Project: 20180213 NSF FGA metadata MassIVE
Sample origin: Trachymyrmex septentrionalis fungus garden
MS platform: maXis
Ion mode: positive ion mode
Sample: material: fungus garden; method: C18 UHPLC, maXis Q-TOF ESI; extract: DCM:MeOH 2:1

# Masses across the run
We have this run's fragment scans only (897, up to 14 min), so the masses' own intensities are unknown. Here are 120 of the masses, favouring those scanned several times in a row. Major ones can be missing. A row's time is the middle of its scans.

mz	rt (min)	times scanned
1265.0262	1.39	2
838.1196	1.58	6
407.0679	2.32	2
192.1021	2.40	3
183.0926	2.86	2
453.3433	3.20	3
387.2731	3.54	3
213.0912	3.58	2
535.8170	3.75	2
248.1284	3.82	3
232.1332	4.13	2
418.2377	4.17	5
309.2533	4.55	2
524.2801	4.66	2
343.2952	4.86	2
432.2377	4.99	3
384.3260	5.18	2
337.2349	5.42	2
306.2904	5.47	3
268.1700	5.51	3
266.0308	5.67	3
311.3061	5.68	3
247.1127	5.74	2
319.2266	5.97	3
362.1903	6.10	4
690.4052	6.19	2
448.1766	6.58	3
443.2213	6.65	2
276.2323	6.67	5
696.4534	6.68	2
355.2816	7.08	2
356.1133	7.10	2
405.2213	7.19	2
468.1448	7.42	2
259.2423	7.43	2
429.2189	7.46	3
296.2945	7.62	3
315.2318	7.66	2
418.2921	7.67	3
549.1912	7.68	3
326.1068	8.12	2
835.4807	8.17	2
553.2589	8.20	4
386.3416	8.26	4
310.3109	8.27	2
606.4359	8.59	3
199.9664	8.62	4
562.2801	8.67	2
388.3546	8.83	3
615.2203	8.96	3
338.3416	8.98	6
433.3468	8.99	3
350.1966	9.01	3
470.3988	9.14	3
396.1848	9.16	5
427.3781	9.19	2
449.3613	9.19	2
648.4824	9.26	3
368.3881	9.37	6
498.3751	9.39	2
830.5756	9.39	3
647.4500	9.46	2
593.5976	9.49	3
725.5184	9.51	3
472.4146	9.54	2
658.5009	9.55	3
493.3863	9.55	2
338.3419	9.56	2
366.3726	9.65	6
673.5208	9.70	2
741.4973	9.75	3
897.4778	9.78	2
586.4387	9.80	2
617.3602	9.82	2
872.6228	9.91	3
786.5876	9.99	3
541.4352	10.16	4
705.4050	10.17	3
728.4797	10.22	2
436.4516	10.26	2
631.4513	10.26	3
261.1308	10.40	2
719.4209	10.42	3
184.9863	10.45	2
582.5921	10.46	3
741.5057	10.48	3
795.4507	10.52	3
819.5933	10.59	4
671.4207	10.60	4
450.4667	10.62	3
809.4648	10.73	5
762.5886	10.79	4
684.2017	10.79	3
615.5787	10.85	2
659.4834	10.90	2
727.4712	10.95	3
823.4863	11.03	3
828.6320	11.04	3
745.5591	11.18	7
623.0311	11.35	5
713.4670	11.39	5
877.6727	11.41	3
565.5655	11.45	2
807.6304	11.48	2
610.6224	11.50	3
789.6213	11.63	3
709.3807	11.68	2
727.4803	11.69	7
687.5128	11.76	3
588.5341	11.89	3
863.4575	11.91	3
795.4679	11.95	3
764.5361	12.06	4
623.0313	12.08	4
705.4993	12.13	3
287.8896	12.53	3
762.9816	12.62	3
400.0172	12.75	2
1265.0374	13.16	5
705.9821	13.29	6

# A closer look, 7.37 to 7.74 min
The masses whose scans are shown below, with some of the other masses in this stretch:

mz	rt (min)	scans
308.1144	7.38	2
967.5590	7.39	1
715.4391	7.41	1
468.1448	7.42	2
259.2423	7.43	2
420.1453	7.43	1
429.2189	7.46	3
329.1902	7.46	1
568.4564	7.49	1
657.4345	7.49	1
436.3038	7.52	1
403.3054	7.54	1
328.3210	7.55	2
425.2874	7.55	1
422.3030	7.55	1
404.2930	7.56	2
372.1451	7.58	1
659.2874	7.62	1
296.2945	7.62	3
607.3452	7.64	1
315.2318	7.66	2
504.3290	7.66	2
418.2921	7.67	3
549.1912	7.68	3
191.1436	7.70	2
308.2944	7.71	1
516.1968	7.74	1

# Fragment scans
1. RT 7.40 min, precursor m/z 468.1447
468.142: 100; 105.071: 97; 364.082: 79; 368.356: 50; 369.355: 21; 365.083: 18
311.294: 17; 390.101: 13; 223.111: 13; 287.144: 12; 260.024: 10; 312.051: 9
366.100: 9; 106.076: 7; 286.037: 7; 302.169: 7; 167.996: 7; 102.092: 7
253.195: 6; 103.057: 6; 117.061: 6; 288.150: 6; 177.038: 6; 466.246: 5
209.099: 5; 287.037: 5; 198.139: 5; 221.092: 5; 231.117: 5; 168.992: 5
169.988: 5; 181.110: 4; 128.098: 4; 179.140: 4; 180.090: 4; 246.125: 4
Fragments with one fitting formula: 105.071 C8H9+, 102.092 C5H12NO+.

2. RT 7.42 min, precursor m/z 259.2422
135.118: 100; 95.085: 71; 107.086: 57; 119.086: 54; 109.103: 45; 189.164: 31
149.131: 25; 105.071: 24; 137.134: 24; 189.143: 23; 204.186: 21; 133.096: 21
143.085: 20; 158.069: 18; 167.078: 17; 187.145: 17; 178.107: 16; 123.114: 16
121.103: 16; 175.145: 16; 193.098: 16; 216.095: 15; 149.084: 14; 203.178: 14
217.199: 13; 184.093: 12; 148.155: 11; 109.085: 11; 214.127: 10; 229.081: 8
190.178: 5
Composition C19H31+; not identified further.

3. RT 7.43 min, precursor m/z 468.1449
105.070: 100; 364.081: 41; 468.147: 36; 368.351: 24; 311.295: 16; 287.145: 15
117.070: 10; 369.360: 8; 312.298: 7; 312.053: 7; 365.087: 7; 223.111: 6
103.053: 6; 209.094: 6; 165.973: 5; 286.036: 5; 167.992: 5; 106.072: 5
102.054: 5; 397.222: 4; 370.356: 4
Ranked ion formulas (unconfirmed): C19H27NNaO11+, score 0.08. Fragments with one fitting formula: 117.070 C9H9+, 105.070 C8H9+.

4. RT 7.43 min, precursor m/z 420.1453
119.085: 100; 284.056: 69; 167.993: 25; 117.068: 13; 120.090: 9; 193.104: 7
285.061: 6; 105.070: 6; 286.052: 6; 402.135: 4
Ranked ion formulas (unconfirmed): C19H27NNaO6S+, score 0.32. Fragments with one fitting formula: 119.085 C9H11+, 105.070 C8H9+.

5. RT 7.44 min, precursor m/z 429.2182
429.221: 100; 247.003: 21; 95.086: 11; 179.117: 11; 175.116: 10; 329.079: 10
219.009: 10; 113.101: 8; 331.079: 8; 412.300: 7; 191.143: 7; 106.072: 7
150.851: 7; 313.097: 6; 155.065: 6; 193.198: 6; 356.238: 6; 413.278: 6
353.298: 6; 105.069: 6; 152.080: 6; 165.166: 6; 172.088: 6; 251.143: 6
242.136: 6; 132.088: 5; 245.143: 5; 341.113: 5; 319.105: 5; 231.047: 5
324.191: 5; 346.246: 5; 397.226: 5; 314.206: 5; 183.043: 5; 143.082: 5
Best ion formula, uncertain: C30H30NaO+. This ion alone may not settle the call.

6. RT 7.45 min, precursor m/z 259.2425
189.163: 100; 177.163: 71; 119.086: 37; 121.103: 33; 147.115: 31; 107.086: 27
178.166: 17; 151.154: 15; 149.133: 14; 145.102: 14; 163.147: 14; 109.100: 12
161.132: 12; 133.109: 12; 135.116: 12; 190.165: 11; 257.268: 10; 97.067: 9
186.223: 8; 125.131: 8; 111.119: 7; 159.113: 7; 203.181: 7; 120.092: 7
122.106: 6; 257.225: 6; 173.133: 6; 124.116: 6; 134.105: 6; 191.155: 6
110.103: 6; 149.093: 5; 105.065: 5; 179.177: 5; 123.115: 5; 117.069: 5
Composition C19H31+; not identified further.
Peak assignments: m/z 189.163 C14H21+ (C5H10 lost); m/z 177.163 C13H21+ (C6H10 lost); m/z 173.133 C13H17+ (C6H14 lost); m/z 163.147 C12H19+ (C7H12 lost); m/z 161.132 C12H17+ (C7H14 lost); m/z 149.133 C11H17+ (C8H14 lost); m/z 145.102 C11H13+ (C8H18 lost); m/z 135.116 C10H15+ (C9H16 lost); m/z 119.086 C9H11+ (C10H20 lost); m/z 117.069 C9H9+ (C10H22 lost); m/z 109.100 C8H13+ (C11H18 lost); m/z 107.086 C8H11+ (C11H20 lost)
Candidates, with the chance of each: 5alpha-Androstan-3beta-ol, CC12CCCC1C1CCC3CC(O)CCC3(C)C1CC2 as [M+H-H2O]+: 8%; CCCC=CC=C(C)C=CC1=C(C)CCCC1(C)C as [M+H]+: 5%; something else: 87%

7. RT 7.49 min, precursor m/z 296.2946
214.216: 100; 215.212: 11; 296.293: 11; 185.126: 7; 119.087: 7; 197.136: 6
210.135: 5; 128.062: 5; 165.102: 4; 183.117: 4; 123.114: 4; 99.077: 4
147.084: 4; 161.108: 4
Best ion formula, uncertain: C19H38NO+.
Peak assignments: m/z 296.293 precursor; m/z 214.216 C13H28NO+ (C6H10 lost); m/z 119.087 C9H11+

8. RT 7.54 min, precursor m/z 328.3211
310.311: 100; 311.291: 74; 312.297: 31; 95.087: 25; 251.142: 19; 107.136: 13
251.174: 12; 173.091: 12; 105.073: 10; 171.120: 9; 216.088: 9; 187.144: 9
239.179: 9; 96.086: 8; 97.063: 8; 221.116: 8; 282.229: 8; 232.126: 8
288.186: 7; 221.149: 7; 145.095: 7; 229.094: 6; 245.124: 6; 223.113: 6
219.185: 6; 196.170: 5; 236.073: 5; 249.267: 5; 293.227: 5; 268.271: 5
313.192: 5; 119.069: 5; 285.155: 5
[M+H]+ of C20H41NO2; probably NAE 18:0, CCCCCCCCCCCCCCCCCC(=O)NCCO or a near isomer.
Peak assignments: m/z 311.291 C20H39O2+ (NH3 lost); m/z 310.311 C20H40NO+ (H2O lost)

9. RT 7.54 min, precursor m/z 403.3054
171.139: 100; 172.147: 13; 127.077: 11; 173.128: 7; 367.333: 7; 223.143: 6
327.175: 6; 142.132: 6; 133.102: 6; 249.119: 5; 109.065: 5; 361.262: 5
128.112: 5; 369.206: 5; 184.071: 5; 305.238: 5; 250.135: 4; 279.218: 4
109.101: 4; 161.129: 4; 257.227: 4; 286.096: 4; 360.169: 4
Tentatively Triethylene glycol bis(2-ethylhexanoate), CCCCC(CC)C(=O)OCCOCCOCCOC(=O)C(CC)CCCC or a related isomer (C22H42O6, [M+H]+).
Peak assignments: m/z 279.218 C14H31O5+ (C8H12O lost); m/z 257.227 C19H29+; m/z 171.139 C10H19O2+; m/z 133.102 C10H13+; m/z 109.101 C8H13+; m/z 109.065 C7H9O+
Candidates for C22H42O6 [M+H]+, with the chance of each: Triethylene glycol bis(2-ethylhexanoate), CCCCC(CC)C(=O)OCCOCCOCCOC(=O)C(CC)CCCC: 13%; something else: 87%

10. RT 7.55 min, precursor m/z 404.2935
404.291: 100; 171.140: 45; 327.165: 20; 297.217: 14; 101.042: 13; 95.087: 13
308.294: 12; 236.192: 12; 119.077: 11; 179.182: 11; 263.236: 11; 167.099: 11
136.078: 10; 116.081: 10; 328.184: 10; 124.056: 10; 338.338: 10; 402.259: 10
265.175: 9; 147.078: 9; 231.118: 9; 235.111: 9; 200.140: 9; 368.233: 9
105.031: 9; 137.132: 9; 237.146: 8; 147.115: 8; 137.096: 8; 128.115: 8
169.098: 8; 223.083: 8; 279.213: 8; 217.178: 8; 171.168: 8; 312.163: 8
Composition C26H39NNaO+; not identified further. This ion alone may not settle the call.

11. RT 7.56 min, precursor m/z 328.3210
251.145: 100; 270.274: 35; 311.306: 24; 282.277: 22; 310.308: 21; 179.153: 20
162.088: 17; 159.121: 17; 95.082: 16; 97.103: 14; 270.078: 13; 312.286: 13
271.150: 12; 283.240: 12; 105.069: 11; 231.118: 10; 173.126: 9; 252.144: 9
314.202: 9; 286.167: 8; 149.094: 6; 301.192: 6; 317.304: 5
Composition C20H42NO2+; not identified further. Some main peaks are unassigned, so the spectrum may be mixed.

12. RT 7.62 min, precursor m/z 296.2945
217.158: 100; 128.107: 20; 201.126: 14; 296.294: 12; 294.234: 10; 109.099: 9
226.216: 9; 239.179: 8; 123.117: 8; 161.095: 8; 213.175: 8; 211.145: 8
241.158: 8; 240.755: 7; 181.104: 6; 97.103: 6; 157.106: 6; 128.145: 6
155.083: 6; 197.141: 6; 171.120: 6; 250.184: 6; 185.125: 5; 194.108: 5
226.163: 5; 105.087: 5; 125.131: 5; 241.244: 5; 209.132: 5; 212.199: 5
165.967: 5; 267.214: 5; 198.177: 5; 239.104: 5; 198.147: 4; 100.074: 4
Best ion formula, uncertain: C19H38NO+. This scan alone may not settle the call. Some main peaks are unassigned, so the spectrum may be mixed.

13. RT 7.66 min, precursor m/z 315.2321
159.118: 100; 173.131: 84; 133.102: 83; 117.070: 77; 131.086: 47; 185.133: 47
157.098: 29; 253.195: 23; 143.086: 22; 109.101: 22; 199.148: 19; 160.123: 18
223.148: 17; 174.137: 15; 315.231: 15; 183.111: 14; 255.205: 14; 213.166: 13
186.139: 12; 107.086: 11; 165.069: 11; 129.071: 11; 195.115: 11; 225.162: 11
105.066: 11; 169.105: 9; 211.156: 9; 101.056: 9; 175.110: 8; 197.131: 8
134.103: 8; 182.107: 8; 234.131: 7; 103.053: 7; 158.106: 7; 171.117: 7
Ion C21H31O2+, likely [M+H]+ of C21H30O2; structure open.
Peak assignments: m/z 315.231 precursor; m/z 253.195 C19H25+ (C2H6O2 lost); m/z 225.162 C17H21+ (C4H10O2 lost); m/z 199.148 C15H19+ (C6H12O2 lost); m/z 197.131 C15H17+ (C6H14O2 lost); m/z 185.133 C14H17+ (C7H14O2 lost); m/z 173.131 C13H17+ (C8H14O2 lost); m/z 171.117 C13H15+ (C8H16O2 lost); m/z 165.069 C13H9+; m/z 143.086 C11H11+ (C10H20O2 lost); m/z 133.102 C10H13+ (C11H18O2 lost); m/z 131.086 C10H11+ (C11H20O2 lost); m/z 117.070 C9H9+ (C12H22O2 lost); m/z 109.101 C8H13+; m/z 107.086 C8H11+; m/z 103.053 C8H7+
Candidates for C21H30O2 [M+H]+, with the chance of each: Methyl dehydroabietate, COC(=O)C1(C)CCCC2(C)c3ccc(C(C)C)cc3CCC12: 45%; something else: 55%

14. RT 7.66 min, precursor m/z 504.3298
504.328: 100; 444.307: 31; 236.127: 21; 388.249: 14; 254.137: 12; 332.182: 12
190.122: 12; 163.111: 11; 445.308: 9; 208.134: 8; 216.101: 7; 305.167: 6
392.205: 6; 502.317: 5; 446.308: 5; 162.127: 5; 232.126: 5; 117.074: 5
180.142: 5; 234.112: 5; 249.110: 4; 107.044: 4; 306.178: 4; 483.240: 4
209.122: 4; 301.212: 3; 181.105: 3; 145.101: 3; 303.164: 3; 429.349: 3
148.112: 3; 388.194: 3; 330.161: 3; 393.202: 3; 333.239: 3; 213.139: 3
Best ion formula, uncertain: C27H47NNaO6+.
Peak assignments: m/z 504.328 precursor; m/z 444.307 C25H43NNaO4+ (C2H4O2 lost); m/z 392.205 C19H31NNaO6+ (C8H16 lost); m/z 333.239 C19H34NaO3+ (C8H13NO3 lost); m/z 332.182 C17H27NNaO4+ (C10H20O2 lost); m/z 301.212 C18H30NaO2+; m/z 216.101 C13H14NO2+; m/z 208.134 C12H18NO2+; m/z 190.122 C12H16NO+; m/z 163.111 C11H15O+; m/z 162.127 C11H16N+; m/z 148.112 C10H14N+; m/z 145.101 C11H13+

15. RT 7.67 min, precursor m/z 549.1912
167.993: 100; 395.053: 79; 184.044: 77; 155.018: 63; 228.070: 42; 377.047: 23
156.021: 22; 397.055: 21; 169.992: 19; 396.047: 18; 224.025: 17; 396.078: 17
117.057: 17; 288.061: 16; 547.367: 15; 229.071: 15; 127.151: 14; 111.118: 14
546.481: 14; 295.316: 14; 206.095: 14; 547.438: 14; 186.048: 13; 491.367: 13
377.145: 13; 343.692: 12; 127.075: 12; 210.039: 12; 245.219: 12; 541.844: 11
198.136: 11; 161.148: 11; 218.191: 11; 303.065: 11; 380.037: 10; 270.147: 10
Ion C27H37N2O4S3+, likely [M+H]+ of C27H36N2O4S3; structure open. This scan alone may not settle the call.
Peak assignments: m/z 396.078 C18H22NO3S3+ (C9H15NO lost); m/z 395.053 C17H19N2O3S3+ (C10H18O lost); m/z 377.145 C21H29S3+ (C6H8N2O4 lost); m/z 377.047 C17H17N2O2S3+ (C10H20O2 lost); m/z 303.065 C12H19N2OS3+; m/z 270.147 C17H20NO2+; m/z 228.070 C10H14NO3S+; m/z 218.191 C15H24N+; m/z 210.039 C10H12NS2+; m/z 206.095 C15H12N+; m/z 184.044 C5H14NO2S2+; m/z 169.992 C6H4NO3S+; m/z 167.993 C7H6NS2+; m/z 155.018 C4H11O2S2+; m/z 127.075 C7H11O2+

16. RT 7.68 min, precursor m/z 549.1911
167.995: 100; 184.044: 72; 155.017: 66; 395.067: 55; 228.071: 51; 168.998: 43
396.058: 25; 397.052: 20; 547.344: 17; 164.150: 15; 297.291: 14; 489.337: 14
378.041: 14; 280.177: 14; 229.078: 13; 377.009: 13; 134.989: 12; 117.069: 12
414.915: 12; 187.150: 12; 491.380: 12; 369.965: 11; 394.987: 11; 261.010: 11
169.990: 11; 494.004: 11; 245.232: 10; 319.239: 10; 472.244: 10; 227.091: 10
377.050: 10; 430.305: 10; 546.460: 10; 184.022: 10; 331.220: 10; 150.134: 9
Ion C27H37N2O4S3+, likely [M+H]+ of C27H36N2O4S3; structure open. This scan alone may not settle the call.
Peak assignments: m/z 377.009 C16H13N2O3S3+ (C11H24O lost); m/z 280.177 C13H30NOS2+; m/z 229.078 C13H13N2S+; m/z 228.071 C7H18NO3S2+; m/z 227.091 C12H19S2+; m/z 187.150 C11H23S+; m/z 184.022 C11H6NS+; m/z 169.990 C6H4NO3S+; m/z 167.995 C7H6NS2+; m/z 155.017 C7H7O2S+; m/z 117.069 C9H9+

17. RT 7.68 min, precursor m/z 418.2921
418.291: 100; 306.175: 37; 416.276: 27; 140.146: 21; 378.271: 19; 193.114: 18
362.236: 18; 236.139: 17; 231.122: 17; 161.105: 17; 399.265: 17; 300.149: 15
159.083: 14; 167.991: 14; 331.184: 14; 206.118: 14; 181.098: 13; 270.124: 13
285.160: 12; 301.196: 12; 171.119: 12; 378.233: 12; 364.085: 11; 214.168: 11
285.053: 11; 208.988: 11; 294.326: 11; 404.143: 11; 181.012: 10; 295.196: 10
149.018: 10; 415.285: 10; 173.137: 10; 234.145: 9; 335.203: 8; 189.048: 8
Best ion formula, uncertain: C23H41NNaO4+. This ion alone may not settle the call. Some main peaks are unassigned, so the spectrum may be mixed.

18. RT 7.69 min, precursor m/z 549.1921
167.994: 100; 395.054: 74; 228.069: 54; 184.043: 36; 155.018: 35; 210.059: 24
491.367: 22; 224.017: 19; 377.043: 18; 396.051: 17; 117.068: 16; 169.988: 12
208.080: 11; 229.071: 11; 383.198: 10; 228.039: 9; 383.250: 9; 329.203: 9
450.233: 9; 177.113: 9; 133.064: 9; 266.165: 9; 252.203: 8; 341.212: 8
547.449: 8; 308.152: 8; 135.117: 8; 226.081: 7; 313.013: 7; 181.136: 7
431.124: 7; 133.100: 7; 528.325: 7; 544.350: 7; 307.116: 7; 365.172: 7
Ion C27H37N2O4S3+, likely [M+H]+ of C27H36N2O4S3; structure open. This scan alone may not settle the call.
Peak assignments: m/z 395.054 C17H19N2O3S3+ (C10H18O lost); m/z 383.250 C24H35N2S+ (C3H2O4S2 lost); m/z 383.198 C19H31N2O4S+ (C8H6S2 lost); m/z 377.043 C17H17N2O2S3+ (C10H20O2 lost); m/z 341.212 C19H33O3S+; m/z 329.203 C20H29N2S+; m/z 313.013 C12H13N2O2S3+; m/z 228.069 C10H14NO3S+; m/z 210.059 C10H12NO2S+; m/z 208.080 C11H14NOS+; m/z 184.043 C8H10NO2S+; m/z 167.994 C7H6NS2+; m/z 155.018 C4H11O2S2+; m/z 135.117 C10H15+; m/z 133.100 C10H13+; m/z 133.064 C9H9O+

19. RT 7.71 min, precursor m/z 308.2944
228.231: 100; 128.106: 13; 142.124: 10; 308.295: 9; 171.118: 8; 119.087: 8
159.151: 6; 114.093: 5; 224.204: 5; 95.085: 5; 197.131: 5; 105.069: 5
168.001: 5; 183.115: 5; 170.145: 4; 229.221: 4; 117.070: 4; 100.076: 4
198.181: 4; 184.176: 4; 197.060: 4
Best ion formula, uncertain: C20H38NO+.
Peak assignments: m/z 308.295 precursor; m/z 228.231 C14H30NO+ (C6H8 lost); m/z 128.106 C7H14NO+ (C13H24 lost); m/z 119.087 C9H11+; m/z 117.070 C9H9+; m/z 105.069 C8H9+; m/z 100.076 C5H10NO+; m/z 95.085 C7H11+

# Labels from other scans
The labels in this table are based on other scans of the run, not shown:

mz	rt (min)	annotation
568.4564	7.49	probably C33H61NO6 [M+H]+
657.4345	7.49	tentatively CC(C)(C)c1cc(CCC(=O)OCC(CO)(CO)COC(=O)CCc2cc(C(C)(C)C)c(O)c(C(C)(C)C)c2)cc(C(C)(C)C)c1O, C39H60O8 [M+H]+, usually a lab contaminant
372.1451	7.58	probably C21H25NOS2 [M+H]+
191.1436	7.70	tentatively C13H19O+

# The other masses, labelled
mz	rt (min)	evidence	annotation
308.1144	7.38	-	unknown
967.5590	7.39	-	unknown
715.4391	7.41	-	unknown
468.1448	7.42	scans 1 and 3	unknown
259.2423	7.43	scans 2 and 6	probably C19H31+
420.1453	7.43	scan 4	unknown
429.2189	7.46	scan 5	tentatively C30H30NaO+
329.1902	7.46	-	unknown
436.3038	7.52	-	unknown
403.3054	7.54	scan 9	tentatively Triethylene glycol bis(2-ethylhexanoate) or an isomer, C22H42O6 [M+H]+, usually a lab contaminant
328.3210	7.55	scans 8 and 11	likely NAE 18:0 or an isomer, C20H41NO2 [M+H]+
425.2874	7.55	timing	probably [M+Na]+ of the molecule that gives 403.3054 (tentatively Triethylene glycol bis(2-ethylhexanoate) or an isomer), usually a lab contaminant
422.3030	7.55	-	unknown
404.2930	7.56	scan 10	probably C26H39NNaO+
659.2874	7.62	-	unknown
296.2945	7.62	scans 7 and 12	tentatively C19H38NO+
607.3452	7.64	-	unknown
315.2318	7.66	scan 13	probably C21H30O2 [M+H]+
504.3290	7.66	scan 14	tentatively C27H47NNaO6+
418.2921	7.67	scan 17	tentatively C23H41NNaO4+ (the spectrum may be mixed)
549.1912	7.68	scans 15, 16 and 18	probably C27H36N2O4S3 [M+H]+
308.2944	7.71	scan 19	tentatively C20H38NO+
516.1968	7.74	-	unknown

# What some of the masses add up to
- At 7.54 min, 2 masses probably come from one molecule, tentatively Triethylene glycol bis(2-ethylhexanoate) or an isomer (C22H42O6), usually a lab contaminant: 403.3054 [M+H]+ and 425.2874 [M+Na]+.